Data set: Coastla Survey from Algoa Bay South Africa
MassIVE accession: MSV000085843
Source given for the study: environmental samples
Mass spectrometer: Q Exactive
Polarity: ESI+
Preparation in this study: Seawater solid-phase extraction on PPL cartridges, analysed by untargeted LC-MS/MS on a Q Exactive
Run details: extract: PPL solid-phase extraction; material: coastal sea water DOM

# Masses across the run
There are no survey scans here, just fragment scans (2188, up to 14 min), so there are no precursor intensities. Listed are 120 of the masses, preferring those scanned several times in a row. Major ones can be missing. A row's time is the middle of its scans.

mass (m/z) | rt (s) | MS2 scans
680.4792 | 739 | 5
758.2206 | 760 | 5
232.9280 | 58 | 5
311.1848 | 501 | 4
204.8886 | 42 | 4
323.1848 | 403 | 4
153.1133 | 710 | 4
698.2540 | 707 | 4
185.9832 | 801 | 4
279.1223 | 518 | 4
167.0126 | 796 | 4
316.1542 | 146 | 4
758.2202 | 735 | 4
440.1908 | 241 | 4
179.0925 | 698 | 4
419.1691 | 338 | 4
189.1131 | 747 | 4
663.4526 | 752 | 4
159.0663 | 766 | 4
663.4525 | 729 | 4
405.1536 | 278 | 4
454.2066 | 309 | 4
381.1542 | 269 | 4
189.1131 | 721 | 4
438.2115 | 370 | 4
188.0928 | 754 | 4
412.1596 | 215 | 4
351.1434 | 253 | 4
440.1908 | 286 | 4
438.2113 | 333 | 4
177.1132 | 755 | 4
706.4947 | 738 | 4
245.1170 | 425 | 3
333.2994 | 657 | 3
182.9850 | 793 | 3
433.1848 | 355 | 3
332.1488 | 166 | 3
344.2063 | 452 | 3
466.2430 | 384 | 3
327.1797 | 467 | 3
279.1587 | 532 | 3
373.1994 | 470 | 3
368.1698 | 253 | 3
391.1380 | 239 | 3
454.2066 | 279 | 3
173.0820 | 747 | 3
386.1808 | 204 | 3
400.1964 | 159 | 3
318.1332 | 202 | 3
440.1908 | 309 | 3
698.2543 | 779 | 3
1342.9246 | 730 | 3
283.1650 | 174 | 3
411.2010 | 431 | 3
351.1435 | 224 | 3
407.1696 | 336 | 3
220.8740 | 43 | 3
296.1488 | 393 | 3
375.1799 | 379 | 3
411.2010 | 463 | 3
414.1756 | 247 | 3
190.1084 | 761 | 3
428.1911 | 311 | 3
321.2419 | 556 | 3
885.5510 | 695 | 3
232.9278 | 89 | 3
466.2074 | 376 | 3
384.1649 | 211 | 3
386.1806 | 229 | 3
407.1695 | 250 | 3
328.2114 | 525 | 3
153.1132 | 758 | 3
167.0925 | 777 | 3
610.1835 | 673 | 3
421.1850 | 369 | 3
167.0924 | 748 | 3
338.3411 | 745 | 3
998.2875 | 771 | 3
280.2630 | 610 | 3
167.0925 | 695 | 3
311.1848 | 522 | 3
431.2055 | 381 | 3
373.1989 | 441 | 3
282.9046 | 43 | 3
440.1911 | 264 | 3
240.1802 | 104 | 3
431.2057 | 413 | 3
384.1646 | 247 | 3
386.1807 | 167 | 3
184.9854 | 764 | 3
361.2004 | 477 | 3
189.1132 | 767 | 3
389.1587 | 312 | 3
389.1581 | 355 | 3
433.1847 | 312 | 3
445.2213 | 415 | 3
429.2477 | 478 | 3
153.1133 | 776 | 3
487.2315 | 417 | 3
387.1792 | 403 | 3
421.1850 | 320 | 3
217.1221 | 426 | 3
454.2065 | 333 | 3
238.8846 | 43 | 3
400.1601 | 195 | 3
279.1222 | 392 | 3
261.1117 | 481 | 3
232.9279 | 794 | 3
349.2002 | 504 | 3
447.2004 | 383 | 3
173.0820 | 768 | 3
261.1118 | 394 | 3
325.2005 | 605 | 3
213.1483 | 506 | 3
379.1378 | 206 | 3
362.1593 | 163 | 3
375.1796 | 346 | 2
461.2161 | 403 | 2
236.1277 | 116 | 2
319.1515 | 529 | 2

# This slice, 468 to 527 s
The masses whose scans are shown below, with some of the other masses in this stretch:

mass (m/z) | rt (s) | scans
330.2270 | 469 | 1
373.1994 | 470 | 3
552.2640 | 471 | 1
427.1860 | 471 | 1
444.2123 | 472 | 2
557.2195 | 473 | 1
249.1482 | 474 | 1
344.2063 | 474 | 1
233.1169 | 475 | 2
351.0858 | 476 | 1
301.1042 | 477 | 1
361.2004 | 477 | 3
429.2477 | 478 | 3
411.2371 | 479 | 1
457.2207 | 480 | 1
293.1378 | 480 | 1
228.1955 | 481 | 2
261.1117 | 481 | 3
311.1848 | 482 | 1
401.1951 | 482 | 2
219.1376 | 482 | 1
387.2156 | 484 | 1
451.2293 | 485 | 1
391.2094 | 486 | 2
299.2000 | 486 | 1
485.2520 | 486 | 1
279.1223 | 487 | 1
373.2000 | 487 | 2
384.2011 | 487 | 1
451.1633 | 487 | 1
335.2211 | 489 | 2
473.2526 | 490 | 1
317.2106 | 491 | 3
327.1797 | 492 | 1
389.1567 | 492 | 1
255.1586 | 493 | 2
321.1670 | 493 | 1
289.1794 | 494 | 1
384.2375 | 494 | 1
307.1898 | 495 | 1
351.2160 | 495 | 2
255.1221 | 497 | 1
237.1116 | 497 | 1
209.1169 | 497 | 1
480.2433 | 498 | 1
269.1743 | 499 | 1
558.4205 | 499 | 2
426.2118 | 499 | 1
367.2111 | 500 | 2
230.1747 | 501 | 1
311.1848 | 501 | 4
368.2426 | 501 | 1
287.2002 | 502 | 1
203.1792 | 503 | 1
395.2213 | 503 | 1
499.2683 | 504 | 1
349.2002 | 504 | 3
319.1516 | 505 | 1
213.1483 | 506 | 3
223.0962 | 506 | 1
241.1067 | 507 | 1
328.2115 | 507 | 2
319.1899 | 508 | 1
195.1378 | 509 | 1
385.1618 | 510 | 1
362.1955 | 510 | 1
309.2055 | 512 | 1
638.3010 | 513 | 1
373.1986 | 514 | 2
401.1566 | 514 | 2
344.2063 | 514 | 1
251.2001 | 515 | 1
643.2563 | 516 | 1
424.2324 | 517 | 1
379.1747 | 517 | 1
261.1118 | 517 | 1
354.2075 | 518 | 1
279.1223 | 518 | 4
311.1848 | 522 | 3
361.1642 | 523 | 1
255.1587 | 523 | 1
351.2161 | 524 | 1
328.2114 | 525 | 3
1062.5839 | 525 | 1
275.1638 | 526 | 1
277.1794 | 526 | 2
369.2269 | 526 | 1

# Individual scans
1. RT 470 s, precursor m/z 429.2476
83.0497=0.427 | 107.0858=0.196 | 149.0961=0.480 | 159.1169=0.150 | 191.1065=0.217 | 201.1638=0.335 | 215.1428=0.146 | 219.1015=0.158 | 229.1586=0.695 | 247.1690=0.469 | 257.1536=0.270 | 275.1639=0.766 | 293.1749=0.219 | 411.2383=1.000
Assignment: Ion formula C22H37O8+; adduct and structure open. (p = 0.99).
Peak formulas, by exact mass:
411.2383 C22H35O7+ loss of H2O
293.1749 C17H25O4+ loss of C5H12O4
247.1690 C16H23O2+ loss of C6H14O6
229.1586 C16H21O+
219.1015 C13H15O3+
215.1428 C15H19O+
201.1638 C15H21+
191.1065 C12H15O2+
159.1169 C12H15+
149.0961 C10H13O+
107.0858 C8H11+
83.0497 C5H7O+

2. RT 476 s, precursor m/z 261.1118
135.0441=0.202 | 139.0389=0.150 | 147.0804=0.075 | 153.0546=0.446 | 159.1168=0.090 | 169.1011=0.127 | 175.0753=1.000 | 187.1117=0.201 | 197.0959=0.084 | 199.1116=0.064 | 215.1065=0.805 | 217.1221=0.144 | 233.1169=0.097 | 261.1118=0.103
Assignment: Ion formula C15H17O4+; adduct and structure open. (p = 1.00).
Peak formulas, by exact mass:
261.1118 C15H17O4+ (precursor)
233.1169 C14H17O3+ loss of CO
217.1221 C14H17O2+ loss of CO2
215.1065 C14H15O2+ loss of CH2O2
199.1116 C14H15O+ loss of CH2O3
197.0959 C14H13O+ loss of CH2O2 + H2O
187.1117 C13H15O+ loss of C2H2O3
175.0753 C11H11O2+ loss of C4H6O2
169.1011 C13H13+ loss of C2H4O4
159.1168 C12H15+ loss of C3H2O4
153.0546 C8H9O3+ loss of C7H8O
147.0804 C10H11O+ loss of C5H6O3
139.0389 C7H7O3+ loss of C8H10O
135.0441 C8H7O2+ loss of C7H10O2

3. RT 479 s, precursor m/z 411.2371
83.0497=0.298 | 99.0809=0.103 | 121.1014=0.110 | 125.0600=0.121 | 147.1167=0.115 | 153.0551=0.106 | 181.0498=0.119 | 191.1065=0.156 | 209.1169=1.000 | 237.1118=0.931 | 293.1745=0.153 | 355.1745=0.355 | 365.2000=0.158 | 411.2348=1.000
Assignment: Neutral losses: C4H8 to 355.1745. Fragments with one fitting formula: 153.0551 C8H9O3+, 147.1167 C11H15+, 125.0600 C7H9O2+, 121.1014 C9H13+, 99.0809 C6H11O+, 83.0497 C5H7O+. Formula: undetermined. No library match.

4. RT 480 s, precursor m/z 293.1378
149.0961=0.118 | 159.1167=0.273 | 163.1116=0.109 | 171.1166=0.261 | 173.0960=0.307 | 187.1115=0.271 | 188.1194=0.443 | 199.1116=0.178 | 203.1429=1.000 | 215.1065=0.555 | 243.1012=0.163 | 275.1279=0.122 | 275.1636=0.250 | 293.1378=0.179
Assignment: Ion formula C16H21O5+; adduct and structure open. (p = 0.99).
Peak formulas, by exact mass:
293.1378 C16H21O5+ (precursor)
275.1279 C16H19O4+ loss of H2O
243.1012 C15H15O3+
215.1065 C14H15O2+ loss of C2H6O3
203.1429 C14H19O+ loss of C2H2O4
199.1116 C14H15O+ loss of C2H6O4
188.1194 C13H16O+•
187.1115 C13H15O+ loss of C3H6O4
173.0960 C12H13O+ loss of C4H8O4
171.1166 C13H15+ loss of C3H6O5
163.1116 C11H15O+ loss of C5H6O4
159.1167 C12H15+ loss of C4H6O5
149.0961 C10H13O+ loss of C6H8O4

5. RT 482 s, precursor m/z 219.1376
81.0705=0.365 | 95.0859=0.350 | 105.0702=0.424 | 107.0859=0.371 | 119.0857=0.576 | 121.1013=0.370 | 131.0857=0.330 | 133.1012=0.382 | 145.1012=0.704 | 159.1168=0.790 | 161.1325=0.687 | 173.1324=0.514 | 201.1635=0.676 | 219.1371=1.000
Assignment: Ion formula C14H19O2+; adduct and structure open. (p = 1.00).
Peak formulas, by exact mass:
219.1371 C14H19O2+ (precursor)
173.1324 C13H17+ loss of CH2O2
161.1325 C12H17+ loss of C2H2O2
159.1168 C12H15+ loss of C2H4O2
131.0857 C10H11+ loss of C4H8O2
121.1013 C9H13+ loss of C5H6O2
119.0857 C9H11+ loss of C5H8O2
107.0859 C8H11+ loss of C6H8O2
105.0702 C8H9+ loss of C6H10O2
95.0859 C7H11+ loss of C7H8O2
81.0705 C6H9+ loss of C8H10O2

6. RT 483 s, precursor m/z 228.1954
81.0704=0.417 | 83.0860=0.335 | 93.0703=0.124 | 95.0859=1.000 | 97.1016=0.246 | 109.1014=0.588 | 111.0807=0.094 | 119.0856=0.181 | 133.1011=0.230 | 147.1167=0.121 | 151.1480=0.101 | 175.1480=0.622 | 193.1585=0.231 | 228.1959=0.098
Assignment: Ion formula C13H26NO2+; adduct and structure open. (p = 1.00). Likely class: Fatty Acyls.
Peak formulas, by exact mass:
228.1959 C13H26NO2+ (precursor)
193.1585 C13H21O+ loss of H2O + NH3
175.1480 C13H19+ loss of 2 H2O + NH3
151.1480 C11H19+ loss of C2H7NO2
147.1167 C11H15+
119.0856 C9H11+
111.0807 C7H11O+ loss of C6H15NO
109.1014 C8H13+ loss of C5H13NO2
97.1016 C7H13+ loss of C6H13NO2
95.0859 C7H11+ loss of C6H15NO2
93.0703 C7H9+
83.0860 C6H11+ loss of C7H15NO2
81.0704 C6H9+ loss of C7H17NO2

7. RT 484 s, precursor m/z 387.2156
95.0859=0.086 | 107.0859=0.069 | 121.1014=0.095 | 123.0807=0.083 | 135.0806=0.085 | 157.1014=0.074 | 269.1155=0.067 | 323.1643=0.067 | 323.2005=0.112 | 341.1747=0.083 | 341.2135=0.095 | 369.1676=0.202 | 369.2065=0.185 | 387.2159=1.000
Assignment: Neutral losses: H2O to 369.2065, C2H6O to 341.1747, CH2O2 + H2O to 323.2005. Fragments with one fitting formula: 157.1014 C12H13+, 123.0807 C8H11O+, 121.1014 C9H13+, 107.0859 C8H11+, 95.0859 C7H11+. Formula: undetermined. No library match.

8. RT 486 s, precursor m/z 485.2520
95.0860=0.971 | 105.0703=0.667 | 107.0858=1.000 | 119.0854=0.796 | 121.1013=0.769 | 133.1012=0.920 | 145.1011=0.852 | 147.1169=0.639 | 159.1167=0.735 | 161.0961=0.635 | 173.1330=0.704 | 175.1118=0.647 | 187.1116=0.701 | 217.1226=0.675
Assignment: C28H37O7+; most likely C28H36O7 as [M+H]+. No structure assigned. (p = 0.84).
Peak formulas, by exact mass:
217.1226 C14H17O2+
187.1116 C13H15O+
175.1118 C12H15O+
173.1330 C13H17+
161.0961 C11H13O+
159.1167 C12H15+
147.1169 C11H15+
121.1013 C9H13+
119.0854 C9H11+
107.0858 C8H11+
105.0703 C8H9+
95.0860 C7H11+

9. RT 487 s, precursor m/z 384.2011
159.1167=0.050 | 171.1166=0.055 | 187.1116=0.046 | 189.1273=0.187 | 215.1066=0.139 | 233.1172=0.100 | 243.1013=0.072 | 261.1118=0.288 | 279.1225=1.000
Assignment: C19H30NO7+; most likely C19H26O7 as [M+NH4]+. No structure assigned. (p = 0.98).
Peak formulas, by exact mass:
279.1225 C15H19O5+ loss of C4H11NO2
233.1172 C14H17O3+ loss of C5H13NO4
189.1273 C13H17O+ loss of C6H13NO6
187.1116 C13H15O+ loss of C6H15NO6
171.1166 C13H15+
159.1167 C12H15+

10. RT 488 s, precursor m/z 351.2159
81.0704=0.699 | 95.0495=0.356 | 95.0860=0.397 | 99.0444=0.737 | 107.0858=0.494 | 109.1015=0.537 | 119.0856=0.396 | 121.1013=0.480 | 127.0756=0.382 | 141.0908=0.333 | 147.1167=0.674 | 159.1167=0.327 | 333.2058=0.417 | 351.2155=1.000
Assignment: C20H31O5+; most likely C20H30O5 as [M+H]+. No structure assigned. (p = 0.83).
Peak formulas, by exact mass:
351.2155 C20H31O5+ (precursor)
333.2058 C20H29O4+ loss of H2O
159.1167 C12H15+ loss of C8H16O5
147.1167 C11H15+
141.0908 C8H13O2+
127.0756 C7H11O2+
121.1013 C9H13+
119.0856 C9H11+
109.1015 C8H13+
107.0858 C8H11+
99.0444 C5H7O2+
95.0860 C7H11+
95.0495 C6H7O+
81.0704 C6H9+

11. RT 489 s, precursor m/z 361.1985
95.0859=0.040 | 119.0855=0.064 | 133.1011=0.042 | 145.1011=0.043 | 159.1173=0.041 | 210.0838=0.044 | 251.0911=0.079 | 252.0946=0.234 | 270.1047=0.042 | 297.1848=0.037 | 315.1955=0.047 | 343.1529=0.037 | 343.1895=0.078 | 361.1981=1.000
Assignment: Tentative composition C19H30NaO5+. Another ion of the same compound would help confirm this.

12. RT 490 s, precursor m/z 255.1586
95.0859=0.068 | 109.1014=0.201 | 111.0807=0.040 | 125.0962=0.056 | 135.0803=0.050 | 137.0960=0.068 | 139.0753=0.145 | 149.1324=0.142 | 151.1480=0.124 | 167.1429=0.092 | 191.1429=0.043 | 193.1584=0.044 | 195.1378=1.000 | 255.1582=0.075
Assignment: Ion formula C14H23O4+; adduct and structure open. (p = 0.99).
Peak formulas, by exact mass:
255.1582 C14H23O4+ (precursor)
195.1378 C12H19O2+ loss of C2H4O2
193.1584 C13H21O+ loss of CH2O3
191.1429 C13H19O+ loss of CH2O2 + H2O
167.1429 C11H19O+ loss of C3H4O3
151.1480 C11H19+ loss of C3H4O4
149.1324 C11H17+ loss of C3H6O4
139.0753 C8H11O2+ loss of C6H12O2
137.0960 C9H13O+ loss of C5H10O3
125.0962 C8H13O+ loss of C6H10O3
111.0807 C7H11O+ loss of C7H12O3
109.1014 C8H13+ loss of C6H10O4
95.0859 C7H11+ loss of C7H12O4

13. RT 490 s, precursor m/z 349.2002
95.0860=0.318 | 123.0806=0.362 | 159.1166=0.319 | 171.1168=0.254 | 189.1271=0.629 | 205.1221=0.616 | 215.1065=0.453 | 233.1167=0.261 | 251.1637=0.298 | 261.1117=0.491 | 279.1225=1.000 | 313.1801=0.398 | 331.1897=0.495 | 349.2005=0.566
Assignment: Ion formula C20H29O5+; adduct and structure open. (p = 1.00).
Peak formulas, by exact mass:
349.2005 C20H29O5+ (precursor)
313.1801 C20H25O3+ loss of 2 H2O
279.1225 C15H19O5+ loss of C5H10
261.1117 C15H17O4+ loss of C5H12O
251.1637 C15H23O3+ loss of C5H6O2
233.1167 C14H17O3+ loss of C6H12O2
215.1065 C14H15O2+ loss of C6H14O3
205.1221 C13H17O2+ loss of C7H12O3
189.1271 C13H17O+ loss of C7H12O4
171.1168 C13H15+ loss of C7H14O5
159.1166 C12H15+ loss of C8H14O5
123.0806 C8H11O+
95.0860 C7H11+

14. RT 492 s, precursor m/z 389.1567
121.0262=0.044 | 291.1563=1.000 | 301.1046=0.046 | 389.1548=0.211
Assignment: Tentative composition C19H26NaO7+. (p = 0.56).
Peak formulas, by exact mass:
389.1548 C19H26NaO7+ (precursor)
301.1046 C15H18NaO5+ loss of C4H8O2
291.1563 C15H24NaO4+ loss of C4H2O3
121.0262 C5H6NaO2+

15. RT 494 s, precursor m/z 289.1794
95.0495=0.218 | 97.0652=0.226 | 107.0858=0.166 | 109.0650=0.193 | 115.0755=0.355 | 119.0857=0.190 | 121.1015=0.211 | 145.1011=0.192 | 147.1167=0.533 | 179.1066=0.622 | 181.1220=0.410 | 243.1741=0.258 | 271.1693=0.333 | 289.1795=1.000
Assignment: Ion formula C18H25O3+; adduct and structure open. (p = 0.99).
Peak formulas, by exact mass:
289.1795 C18H25O3+ (precursor)
271.1693 C18H23O2+ loss of H2O
243.1741 C17H23O+ loss of CH2O2
181.1220 C11H17O2+ loss of C7H8O
179.1066 C11H15O2+ loss of C7H10O
147.1167 C11H15+ loss of C7H10O3
121.1015 C9H13+ loss of C9H12O3
119.0857 C9H11+ loss of C9H14O3
115.0755 C6H11O2+ loss of C12H14O
109.0650 C7H9O+ loss of C11H16O2
107.0858 C8H11+ loss of C10H14O3
97.0652 C6H9O+ loss of C12H16O2
95.0495 C6H7O+ loss of C12H18O2

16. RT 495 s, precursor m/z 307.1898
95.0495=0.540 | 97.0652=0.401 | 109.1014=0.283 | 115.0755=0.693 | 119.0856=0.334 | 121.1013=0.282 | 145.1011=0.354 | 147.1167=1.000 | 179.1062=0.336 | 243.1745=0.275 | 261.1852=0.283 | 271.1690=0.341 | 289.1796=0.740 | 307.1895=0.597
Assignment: Ion formula C18H27O4+; adduct and structure open. (p = 1.00).
Peak formulas, by exact mass:
307.1895 C18H27O4+ (precursor)
289.1796 C18H25O3+ loss of H2O
271.1690 C18H23O2+ loss of 2 H2O
261.1852 C17H25O2+ loss of CH2O2
243.1745 C17H23O+ loss of CH2O2 + H2O
179.1062 C11H15O2+ loss of C7H12O2
147.1167 C11H15+ loss of C7H12O4
121.1013 C9H13+ loss of C9H14O4
119.0856 C9H11+ loss of C9H16O4
115.0755 C6H11O2+ loss of C12H16O2
109.1014 C8H13+ loss of C10H14O4
97.0652 C6H9O+
95.0495 C6H7O+

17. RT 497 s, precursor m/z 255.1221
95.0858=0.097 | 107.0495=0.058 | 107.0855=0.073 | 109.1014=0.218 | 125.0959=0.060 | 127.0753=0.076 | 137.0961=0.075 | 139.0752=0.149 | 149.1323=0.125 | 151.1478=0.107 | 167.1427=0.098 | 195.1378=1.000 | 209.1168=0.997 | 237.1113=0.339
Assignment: C13H19O5+; most likely C13H18O5 as [M+H]+. No structure assigned. (p = 0.96).
Peak formulas, by exact mass:
209.1168 C12H17O3+ loss of CH2O2
167.1427 C11H19O+ loss of C2O4
149.1323 C11H17+ loss of C2H2O5
139.0752 C8H11O2+ loss of C5H8O3
137.0961 C9H13O+ loss of C4H6O4
127.0753 C7H11O2+ loss of C6H8O3
125.0959 C8H13O+ loss of C5H6O4
109.1014 C8H13+ loss of C5H6O5
107.0855 C8H11+ loss of C5H8O5
107.0495 C7H7O+ loss of C6H12O4
95.0858 C7H11+ loss of C6H8O5

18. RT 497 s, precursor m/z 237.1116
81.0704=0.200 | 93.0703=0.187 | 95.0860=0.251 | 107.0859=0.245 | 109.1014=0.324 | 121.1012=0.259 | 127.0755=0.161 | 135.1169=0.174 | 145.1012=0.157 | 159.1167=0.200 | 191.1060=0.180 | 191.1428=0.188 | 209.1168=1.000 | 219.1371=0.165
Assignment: Appears at about the same time as scan 17, and together they fit one molecule, C13H18O5, as [M+H]+ there and [M+H-H2O]+ here. So this ion is probably C13H17O4+.
Peak formulas, by exact mass:
209.1168 C12H17O3+ loss of CO
191.1060 C12H15O2+ loss of CH2O2
159.1167 C12H15+ loss of CH2O4
135.1169 C10H15+ loss of C3H2O4
127.0755 C7H11O2+ loss of C6H6O2
121.1012 C9H13+ loss of C4H4O4
109.1014 C8H13+ loss of C5H4O4
107.0859 C8H11+ loss of C5H6O4
95.0860 C7H11+ loss of C6H6O4
93.0703 C7H9+ loss of C6H8O4
81.0704 C6H9+ loss of C7H8O4

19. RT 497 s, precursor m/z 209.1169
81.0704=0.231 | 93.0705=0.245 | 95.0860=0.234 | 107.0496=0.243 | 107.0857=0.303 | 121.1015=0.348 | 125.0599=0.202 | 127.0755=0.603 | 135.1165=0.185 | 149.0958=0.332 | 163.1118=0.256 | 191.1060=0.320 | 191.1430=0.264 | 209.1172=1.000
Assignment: Ion formula C12H17O3+; adduct and structure open. (p = 0.99).
Peak formulas, by exact mass:
209.1172 C12H17O3+ (precursor)
191.1060 C12H15O2+ loss of H2O
163.1118 C11H15O+ loss of CH2O2
149.0958 C10H13O+ loss of C2H4O2
135.1165 C10H15+ loss of C2H2O3
127.0755 C7H11O2+ loss of C5H6O
125.0599 C7H9O2+ loss of C5H8O
121.1015 C9H13+ loss of C3H4O3
107.0857 C8H11+ loss of C4H6O3
107.0496 C7H7O+ loss of C5H10O2
95.0860 C7H11+ loss of C5H6O3
93.0705 C7H9+ loss of C5H8O3
81.0704 C6H9+ loss of C6H8O3

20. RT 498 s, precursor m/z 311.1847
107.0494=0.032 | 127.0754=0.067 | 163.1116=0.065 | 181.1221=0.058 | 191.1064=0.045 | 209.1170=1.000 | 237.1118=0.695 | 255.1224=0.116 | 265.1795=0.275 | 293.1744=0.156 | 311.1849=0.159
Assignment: Ion formula C17H27O5+; adduct and structure open. (p = 0.94).
Peak formulas, by exact mass:
311.1849 C17H27O5+ (precursor)
293.1744 C17H25O4+ loss of H2O
265.1795 C16H25O3+ loss of CH2O2
255.1224 C13H19O5+ loss of C4H8
237.1118 C13H17O4+ loss of C4H10O
209.1170 C12H17O3+ loss of C5H10O2
191.1064 C12H15O2+ loss of C5H12O3
181.1221 C11H17O2+ loss of C6H10O3
163.1116 C11H15O+ loss of C6H12O4
127.0754 C7H11O2+ loss of C10H16O3

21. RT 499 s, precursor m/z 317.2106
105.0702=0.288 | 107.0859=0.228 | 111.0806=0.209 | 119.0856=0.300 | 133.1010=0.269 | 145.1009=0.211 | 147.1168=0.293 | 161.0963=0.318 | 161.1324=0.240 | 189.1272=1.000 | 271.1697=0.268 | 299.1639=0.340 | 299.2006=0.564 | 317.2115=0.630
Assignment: Ion formula C20H29O3+; adduct and structure open. (p = 0.99).
Peak formulas, by exact mass:
317.2115 C20H29O3+ (precursor)
299.2006 C20H27O2+ loss of H2O
271.1697 C18H23O2+ loss of C2H6O
189.1272 C13H17O+ loss of C7H12O2
161.1324 C12H17+ loss of C8H12O3
161.0963 C11H13O+ loss of C9H16O2
147.1168 C11H15+ loss of C9H14O3
119.0856 C9H11+ loss of C11H18O3
111.0806 C7H11O+
107.0859 C8H11+
105.0702 C8H9+

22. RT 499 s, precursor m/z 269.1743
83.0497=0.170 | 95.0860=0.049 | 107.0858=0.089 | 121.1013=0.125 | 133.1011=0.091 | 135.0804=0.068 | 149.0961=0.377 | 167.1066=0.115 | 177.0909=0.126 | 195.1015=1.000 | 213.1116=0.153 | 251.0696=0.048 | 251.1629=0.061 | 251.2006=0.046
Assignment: Ion formula C15H25O4+; adduct and structure open. (p = 1.00).
Peak formulas, by exact mass:
213.1116 C11H17O4+ loss of C4H8
195.1015 C11H15O3+ loss of C4H10O
167.1066 C10H15O2+ loss of C5H10O2
149.0961 C10H13O+ loss of C5H12O3
121.1013 C9H13+ loss of C6H12O4
107.0858 C8H11+ loss of C7H14O4
95.0860 C7H11+ loss of C8H14O4
83.0497 C5H7O+ loss of C10H18O3

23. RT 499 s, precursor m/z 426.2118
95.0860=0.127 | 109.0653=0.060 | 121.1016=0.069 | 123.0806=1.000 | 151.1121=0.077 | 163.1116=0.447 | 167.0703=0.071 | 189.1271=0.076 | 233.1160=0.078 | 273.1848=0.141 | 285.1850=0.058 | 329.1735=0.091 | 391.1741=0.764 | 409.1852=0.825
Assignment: C21H32NO8+; most likely C21H28O8 as [M+NH4]+. No structure assigned. (p = 0.99).
Peak formulas, by exact mass:
409.1852 C21H29O8+ loss of NH3
285.1850 C19H25O2+ loss of C2H7NO6
273.1848 C18H25O2+ loss of C3H7NO6
189.1271 C13H17O+
167.0703 C9H11O3+
163.1116 C11H15O+
151.1121 C10H15O+
123.0806 C8H11O+
121.1016 C9H13+
109.0653 C7H9O+
95.0860 C7H11+

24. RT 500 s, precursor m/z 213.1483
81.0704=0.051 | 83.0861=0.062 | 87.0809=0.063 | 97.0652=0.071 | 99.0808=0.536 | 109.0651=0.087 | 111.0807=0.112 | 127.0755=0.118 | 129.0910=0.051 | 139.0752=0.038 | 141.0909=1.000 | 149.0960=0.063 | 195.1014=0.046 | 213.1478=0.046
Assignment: Ion formula C12H21O3+; adduct and structure open. (p = 1.00).
Peak formulas, by exact mass:
213.1478 C12H21O3+ (precursor)
149.0960 C10H13O+
141.0909 C8H13O2+ loss of C4H8O
129.0910 C7H13O2+ loss of C5H8O
127.0755 C7H11O2+ loss of C5H10O
111.0807 C7H11O+ loss of C5H10O2
109.0651 C7H9O+ loss of C5H12O2
99.0808 C6H11O+ loss of C6H10O2
97.0652 C6H9O+ loss of C6H12O2
87.0809 C5H11O+ loss of C7H10O2
83.0861 C6H11+ loss of C6H10O3
81.0704 C6H9+ loss of C6H12O3

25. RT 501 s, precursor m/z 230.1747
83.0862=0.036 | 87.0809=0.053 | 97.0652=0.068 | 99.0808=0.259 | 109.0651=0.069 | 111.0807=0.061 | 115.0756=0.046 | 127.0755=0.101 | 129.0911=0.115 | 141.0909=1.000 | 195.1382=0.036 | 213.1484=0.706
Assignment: C12H24NO3+; most likely C12H20O3 as [M+NH4]+. No structure assigned. (p = 0.94).
Peak formulas, by exact mass:
213.1484 C12H21O3+ loss of NH3
141.0909 C8H13O2+ loss of C4H11NO
129.0911 C7H13O2+ loss of C5H11NO
127.0755 C7H11O2+ loss of C5H13NO
115.0756 C6H11O2+ loss of C6H13NO
111.0807 C7H11O+ loss of C5H13NO2
109.0651 C7H9O+
99.0808 C6H11O+ loss of C6H13NO2
97.0652 C6H9O+ loss of C6H15NO2
87.0809 C5H11O+ loss of C7H13NO2

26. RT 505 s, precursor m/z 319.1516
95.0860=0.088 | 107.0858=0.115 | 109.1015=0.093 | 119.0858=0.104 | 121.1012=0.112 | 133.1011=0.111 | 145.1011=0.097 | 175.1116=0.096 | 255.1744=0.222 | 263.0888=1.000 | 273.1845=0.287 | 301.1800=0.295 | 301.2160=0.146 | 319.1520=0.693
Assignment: Tentative composition C16H24NaO5+. Another ion of the same compound would help confirm this. (p = 0.74).
Peak formulas, by exact mass:
319.1520 C16H24NaO5+ (precursor)
263.0888 C12H16NaO5+ loss of C4H8
175.1116 C12H15O+ loss of C4H9NaO4
121.1012 C9H13+ loss of C7H11NaO5
119.0858 C9H11+
109.1015 C8H13+
107.0858 C8H11+
95.0860 C7H11+

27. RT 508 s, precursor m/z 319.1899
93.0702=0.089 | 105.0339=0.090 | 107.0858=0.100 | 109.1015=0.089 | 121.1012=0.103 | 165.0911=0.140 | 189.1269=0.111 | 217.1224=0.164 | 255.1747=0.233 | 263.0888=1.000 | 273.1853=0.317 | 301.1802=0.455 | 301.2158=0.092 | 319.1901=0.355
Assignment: Ion formula C19H27O4+; adduct and structure open. (p = 0.99).
Peak formulas, by exact mass:
319.1901 C19H27O4+ (precursor)
301.1802 C19H25O3+ loss of H2O
273.1853 C18H25O2+ loss of CH2O2
255.1747 C18H23O+ loss of CH2O2 + H2O
217.1224 C14H17O2+ loss of C5H10O2
189.1269 C13H17O+ loss of C6H10O3
165.0911 C10H13O2+ loss of C9H14O2
121.1012 C9H13+ loss of C10H14O4
109.1015 C8H13+
107.0858 C8H11+
105.0339 C7H5O+
93.0702 C7H9+
Chance of each structure for C19H26O4 [M+H]+:
CC1CCC2C(C)CC3C4C(C)(C)OC(=O)C4(C)C(=O)C23C1=O 0.15
elisabanolide, CC1CCC2C(C)C3CC2(C1=O)C(=O)C1(C)C(=O)OC(C)(C)C31 0.04
something else 0.81

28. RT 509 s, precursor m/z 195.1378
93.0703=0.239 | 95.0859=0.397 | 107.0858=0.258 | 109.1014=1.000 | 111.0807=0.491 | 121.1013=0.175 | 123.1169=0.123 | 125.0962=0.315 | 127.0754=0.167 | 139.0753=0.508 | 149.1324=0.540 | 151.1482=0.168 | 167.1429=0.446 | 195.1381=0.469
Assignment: Ion formula C12H19O2+; adduct and structure open. (p = 1.00).
Peak formulas, by exact mass:
195.1381 C12H19O2+ (precursor)
167.1429 C11H19O+ loss of CO
151.1482 C11H19+ loss of CO2
149.1324 C11H17+ loss of CH2O2
139.0753 C8H11O2+ loss of C4H8
127.0754 C7H11O2+ loss of C5H8
125.0962 C8H13O+ loss of C4H6O
123.1169 C9H15+ loss of C3H4O2
121.1013 C9H13+ loss of C3H6O2
111.0807 C7H11O+ loss of C5H8O
109.1014 C8H13+ loss of C4H6O2
107.0858 C8H11+ loss of C4H8O2
95.0859 C7H11+ loss of C5H8O2
93.0703 C7H9+ loss of C5H10O2

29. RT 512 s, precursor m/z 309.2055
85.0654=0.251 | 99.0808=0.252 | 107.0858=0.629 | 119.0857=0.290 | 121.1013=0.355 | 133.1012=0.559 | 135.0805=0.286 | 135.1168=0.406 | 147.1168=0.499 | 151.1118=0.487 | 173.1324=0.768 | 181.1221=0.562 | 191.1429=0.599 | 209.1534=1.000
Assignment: Ion formula C18H29O4+; adduct and structure open. (p = 1.00).
Peak formulas, by exact mass:
209.1534 C13H21O2+ loss of C5H8O2
191.1429 C13H19O+ loss of C5H10O3
181.1221 C11H17O2+ loss of C7H12O2
173.1324 C13H17+ loss of C5H12O4
151.1118 C10H15O+ loss of C8H14O3
147.1168 C11H15+ loss of C7H14O4
135.1168 C10H15+ loss of C8H14O4
121.1013 C9H13+ loss of C9H16O4
119.0857 C9H11+ loss of C9H18O4
107.0858 C8H11+
99.0808 C6H11O+
85.0654 C5H9O+

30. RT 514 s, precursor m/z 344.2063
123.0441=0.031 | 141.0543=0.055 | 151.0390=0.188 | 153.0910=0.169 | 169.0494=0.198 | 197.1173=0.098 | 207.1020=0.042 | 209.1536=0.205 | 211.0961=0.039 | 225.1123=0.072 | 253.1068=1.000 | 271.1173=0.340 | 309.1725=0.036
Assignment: C17H30NO6+; most likely C17H26O6 as [M+NH4]+. No structure assigned. (p = 0.97).
Peak formulas, by exact mass:
271.1173 C13H19O6+ loss of C4H11N
225.1123 C12H17O4+ loss of C5H13NO2
209.1536 C13H21O2+ loss of C4H9NO4
197.1173 C11H17O3+ loss of C6H13NO3
169.0494 C8H9O4+ loss of C9H21NO2
153.0910 C9H13O2+ loss of C8H17NO4
151.0390 C8H7O3+
141.0543 C7H9O3+

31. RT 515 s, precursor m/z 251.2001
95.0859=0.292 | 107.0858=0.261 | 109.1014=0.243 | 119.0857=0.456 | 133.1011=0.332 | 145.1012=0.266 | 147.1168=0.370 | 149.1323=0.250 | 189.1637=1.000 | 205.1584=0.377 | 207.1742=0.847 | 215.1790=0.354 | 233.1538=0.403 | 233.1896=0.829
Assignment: Neutral losses: H2O to 233.1896, 2 H2O to 215.1790, C2H6O to 205.1584. Ranked ion formulas (unconfirmed): C16H27O2+ 0.95. Under C16H27O2+: fragments: 233.1896 C16H25O+, 215.1790 C16H23+, 207.1742 C14H23O+, 205.1584 C14H21O+, 189.1637 C14H21+, 149.1323 C11H17+, 147.1168 C11H15+, 119.0857 C9H11+, 109.1014 C8H13+, 107.0858 C8H11+, 95.0859 C7H11+. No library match.

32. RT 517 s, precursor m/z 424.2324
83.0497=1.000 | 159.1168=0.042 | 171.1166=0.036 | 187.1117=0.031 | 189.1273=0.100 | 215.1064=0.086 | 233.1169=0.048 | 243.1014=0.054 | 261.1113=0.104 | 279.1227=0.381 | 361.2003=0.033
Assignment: C22H34NO7+; most likely C22H30O7 as [M+NH4]+. No structure assigned. (p = 0.99).
Peak formulas, by exact mass:
279.1227 C15H19O5+ loss of C7H15NO2
233.1169 C14H17O3+ loss of C8H17NO4
215.1064 C14H15O2+
189.1273 C13H17O+
159.1168 C12H15+
83.0497 C5H7O+

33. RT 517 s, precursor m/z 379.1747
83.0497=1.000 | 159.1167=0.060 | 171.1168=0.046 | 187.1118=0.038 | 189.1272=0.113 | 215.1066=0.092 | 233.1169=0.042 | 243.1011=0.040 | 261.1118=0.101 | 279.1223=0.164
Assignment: C20H27O7+; most likely C20H26O7 as [M+H]+. No structure assigned. (p = 0.92).
Peak formulas, by exact mass:
279.1223 C15H19O5+ loss of C5H8O2
261.1118 C15H17O4+ loss of C5H10O3
233.1169 C14H17O3+ loss of C6H10O4
215.1066 C14H15O2+ loss of C6H12O5
189.1272 C13H17O+ loss of C7H10O6
171.1168 C13H15+
159.1167 C12H15+
83.0497 C5H7O+

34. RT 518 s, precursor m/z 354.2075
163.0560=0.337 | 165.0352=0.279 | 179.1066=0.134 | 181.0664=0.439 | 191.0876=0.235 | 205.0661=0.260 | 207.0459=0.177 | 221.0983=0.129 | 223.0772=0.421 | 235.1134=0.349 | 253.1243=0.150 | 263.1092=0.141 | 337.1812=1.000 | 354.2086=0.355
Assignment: Neutral losses: NH3 to 337.1812. Formula: undetermined. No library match.

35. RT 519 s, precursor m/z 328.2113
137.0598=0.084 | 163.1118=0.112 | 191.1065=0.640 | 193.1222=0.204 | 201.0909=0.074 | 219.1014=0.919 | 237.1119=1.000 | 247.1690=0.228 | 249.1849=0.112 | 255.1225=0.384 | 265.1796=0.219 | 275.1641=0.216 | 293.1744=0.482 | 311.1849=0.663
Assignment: C17H30NO5+; most likely C17H26O5 as [M+NH4]+. No structure assigned. (p = 0.97).
Peak formulas, by exact mass:
311.1849 C17H27O5+ loss of NH3
293.1744 C17H25O4+ loss of H2O + NH3
275.1641 C17H23O3+ loss of 2 H2O + NH3
265.1796 C16H25O3+ loss of CH5NO2
255.1225 C13H19O5+ loss of C4H11N
249.1849 C16H25O2+ loss of CH5NO3
247.1690 C16H23O2+
193.1222 C12H17O2+ loss of C5H13NO3
163.1118 C11H15O+ loss of C6H15NO4
137.0598 C8H9O2+ loss of C9H21NO3

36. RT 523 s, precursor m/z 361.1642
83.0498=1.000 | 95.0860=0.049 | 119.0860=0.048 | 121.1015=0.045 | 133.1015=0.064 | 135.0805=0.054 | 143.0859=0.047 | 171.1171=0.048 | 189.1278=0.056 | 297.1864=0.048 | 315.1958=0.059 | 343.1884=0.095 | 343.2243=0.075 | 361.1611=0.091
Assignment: C20H25O6+; most likely C20H24O6 as [M+H]+. No structure assigned. (p = 0.82).
Peak formulas, by exact mass:
361.1611 C20H25O6+ (precursor)
189.1278 C13H17O+ loss of C7H8O5
171.1171 C13H15+ loss of C7H10O6
143.0859 C11H11+
121.1015 C9H13+
119.0860 C9H11+
95.0860 C7H11+
83.0498 C5H7O+

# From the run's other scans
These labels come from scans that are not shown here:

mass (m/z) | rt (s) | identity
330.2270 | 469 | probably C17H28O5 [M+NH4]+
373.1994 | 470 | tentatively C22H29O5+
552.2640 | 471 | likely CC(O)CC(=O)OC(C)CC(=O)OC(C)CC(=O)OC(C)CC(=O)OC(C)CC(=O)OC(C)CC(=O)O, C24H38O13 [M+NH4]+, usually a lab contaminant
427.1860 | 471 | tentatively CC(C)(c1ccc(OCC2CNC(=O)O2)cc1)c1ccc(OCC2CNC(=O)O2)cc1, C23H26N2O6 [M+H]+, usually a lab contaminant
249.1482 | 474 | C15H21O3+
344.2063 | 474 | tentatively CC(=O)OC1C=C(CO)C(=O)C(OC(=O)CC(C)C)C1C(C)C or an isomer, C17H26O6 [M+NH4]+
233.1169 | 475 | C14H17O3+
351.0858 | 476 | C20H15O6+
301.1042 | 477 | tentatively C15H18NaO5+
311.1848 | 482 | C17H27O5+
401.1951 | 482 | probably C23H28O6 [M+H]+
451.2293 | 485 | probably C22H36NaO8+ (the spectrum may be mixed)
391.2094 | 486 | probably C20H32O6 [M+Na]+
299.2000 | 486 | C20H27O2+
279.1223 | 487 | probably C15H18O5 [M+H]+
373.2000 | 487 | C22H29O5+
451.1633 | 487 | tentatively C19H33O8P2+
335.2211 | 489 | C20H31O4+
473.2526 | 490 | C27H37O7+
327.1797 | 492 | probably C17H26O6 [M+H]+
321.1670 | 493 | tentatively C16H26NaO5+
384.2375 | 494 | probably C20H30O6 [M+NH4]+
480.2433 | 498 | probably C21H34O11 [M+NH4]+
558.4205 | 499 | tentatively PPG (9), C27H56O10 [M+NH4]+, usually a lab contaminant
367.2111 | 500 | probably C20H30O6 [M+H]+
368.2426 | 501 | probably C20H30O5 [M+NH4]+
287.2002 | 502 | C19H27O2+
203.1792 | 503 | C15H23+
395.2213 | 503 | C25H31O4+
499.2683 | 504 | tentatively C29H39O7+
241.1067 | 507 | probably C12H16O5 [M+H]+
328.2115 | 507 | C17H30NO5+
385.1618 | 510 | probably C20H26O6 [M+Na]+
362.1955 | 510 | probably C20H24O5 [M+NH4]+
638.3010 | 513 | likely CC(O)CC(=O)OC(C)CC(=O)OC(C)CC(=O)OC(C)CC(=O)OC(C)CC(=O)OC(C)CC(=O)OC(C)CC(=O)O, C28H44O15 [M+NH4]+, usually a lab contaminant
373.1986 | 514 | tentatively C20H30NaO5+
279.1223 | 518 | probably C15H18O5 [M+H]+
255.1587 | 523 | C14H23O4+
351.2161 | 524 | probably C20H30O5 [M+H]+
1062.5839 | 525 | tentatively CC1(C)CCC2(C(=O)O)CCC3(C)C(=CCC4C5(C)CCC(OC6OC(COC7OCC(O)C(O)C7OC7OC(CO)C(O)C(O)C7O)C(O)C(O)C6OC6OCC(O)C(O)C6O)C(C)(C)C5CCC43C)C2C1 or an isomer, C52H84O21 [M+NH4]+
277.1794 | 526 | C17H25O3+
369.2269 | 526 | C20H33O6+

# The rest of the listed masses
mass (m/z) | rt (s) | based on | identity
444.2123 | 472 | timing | probably [M+NH4]+ of the molecule that gives 427.1860 (C23H26N2O6), usually a lab contaminant
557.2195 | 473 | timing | probably [M+Na]+ of the molecule that gives 552.2640 (C24H38O13), usually a lab contaminant
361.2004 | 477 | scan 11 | tentatively C19H30NaO5+
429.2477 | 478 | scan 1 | C22H37O8+
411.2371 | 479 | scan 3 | no label
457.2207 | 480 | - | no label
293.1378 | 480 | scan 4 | C16H21O5+
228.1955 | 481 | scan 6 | C13H26NO2+
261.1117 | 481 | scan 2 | C15H17O4+
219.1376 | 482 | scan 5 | C14H19O2+
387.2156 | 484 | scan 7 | no label
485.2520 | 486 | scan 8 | probably C28H36O7 [M+H]+
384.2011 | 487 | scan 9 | probably C19H26O7 [M+NH4]+
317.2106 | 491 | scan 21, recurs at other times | C20H29O3+ (perhaps background, or a peak's tail)
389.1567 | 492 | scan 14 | tentatively C19H26NaO7+
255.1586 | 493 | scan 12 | C14H23O4+
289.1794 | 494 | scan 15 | C18H25O3+
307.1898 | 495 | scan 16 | C18H27O4+
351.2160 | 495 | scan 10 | probably C20H30O5 [M+H]+
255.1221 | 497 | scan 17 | probably C13H18O5 [M+H]+
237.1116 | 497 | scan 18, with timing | probably [M+H-H2O]+ of the molecule that gives 255.1221 (C13H18O5)
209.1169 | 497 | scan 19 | C12H17O3+
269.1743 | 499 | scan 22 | C15H25O4+
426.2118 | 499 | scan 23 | probably C21H28O8 [M+NH4]+
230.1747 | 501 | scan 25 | probably C12H20O3 [M+NH4]+
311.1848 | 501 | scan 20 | C17H27O5+
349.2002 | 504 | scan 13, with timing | probably [M+H-H2O]+ of the molecule that gives 367.2111 (C20H30O6)
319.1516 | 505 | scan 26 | tentatively C16H24NaO5+
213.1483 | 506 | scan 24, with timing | probably [M+H]+ of the molecule that gives 230.1747 (C12H20O3)
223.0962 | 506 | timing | probably [M+H-H2O]+ of the molecule that gives 241.1067 (C12H16O5)
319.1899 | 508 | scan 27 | C19H27O4+
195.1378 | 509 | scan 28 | C12H19O2+
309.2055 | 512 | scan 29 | C18H29O4+
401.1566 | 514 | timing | probably [M+Na]+ of the molecule that gives 379.1747 (C20H26O7)
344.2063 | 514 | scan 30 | probably C17H26O6 [M+NH4]+
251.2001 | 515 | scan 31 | no label
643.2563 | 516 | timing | probably [M+Na]+ of the molecule that gives 638.3010 (C28H44O15), usually a lab contaminant
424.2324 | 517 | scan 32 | probably C22H30O7 [M+NH4]+
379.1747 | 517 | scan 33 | probably C20H26O7 [M+H]+
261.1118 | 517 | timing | probably [M+H-H2O]+ of the molecule that gives 279.1223 (C15H18O5)
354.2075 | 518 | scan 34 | no label
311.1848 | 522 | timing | probably [M+H]+ of the molecule that gives 328.2114 (C17H26O5)
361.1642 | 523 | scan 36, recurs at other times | probably C20H24O6 [M+H]+ (perhaps background, or a peak's tail)
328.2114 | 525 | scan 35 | probably C17H26O5 [M+NH4]+
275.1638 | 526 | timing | probably [M+H-2H2O]+ of the molecule that gives 328.2114 (C17H26O5)

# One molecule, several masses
- At 471 s, 2 masses probably come from one molecule, likely CC(O)CC(=O)OC(C)CC(=O)OC(C)CC(=O)OC(C)CC(=O)OC(C)CC(=O)OC(C)CC(=O)O (C24H38O13), usually a lab contaminant: 552.2640 [M+NH4]+ and 557.2195 [M+Na]+.
- At 471 s, 2 masses probably come from one molecule, tentatively CC(C)(c1ccc(OCC2CNC(=O)O2)cc1)c1ccc(OCC2CNC(=O)O2)cc1 (C23H26N2O6), usually a lab contaminant: 427.1860 [M+H]+ and 444.2123 [M+NH4]+.
- At 497 s, 2 masses probably come from one molecule, C13H18O5: 255.1221 [M+H]+ and 237.1116 [M+H-H2O]+.
- At 500 s, 2 masses probably come from one molecule, C20H30O6: 367.2111 [M+H]+ and 349.2002 [M+H-H2O]+.
- At 501 s, 2 masses probably come from one molecule, C12H20O3: 230.1747 [M+NH4]+ and 213.1483 [M+H]+.
- At 507 s, 2 masses probably come from one molecule, C12H16O5: 241.1067 [M+H]+ and 223.0962 [M+H-H2O]+.
- At 513 s, 2 masses probably come from one molecule, likely CC(O)CC(=O)OC(C)CC(=O)OC(C)CC(=O)OC(C)CC(=O)OC(C)CC(=O)OC(C)CC(=O)OC(C)CC(=O)O (C28H44O15), usually a lab contaminant: 638.3010 [M+NH4]+ and 643.2563 [M+Na]+.
- At 517 s, 2 masses probably come from one molecule, C20H26O7: 379.1747 [M+H]+ and 401.1566 [M+Na]+.
- At 518 s, 2 masses probably come from one molecule, C15H18O5: 279.1223 [M+H]+ and 261.1118 [M+H-H2O]+.
- At 525 s, 3 masses probably come from one molecule, C17H26O5: 328.2114 [M+NH4]+, 311.1848 [M+H]+ and 275.1638 [M+H-2H2O]+.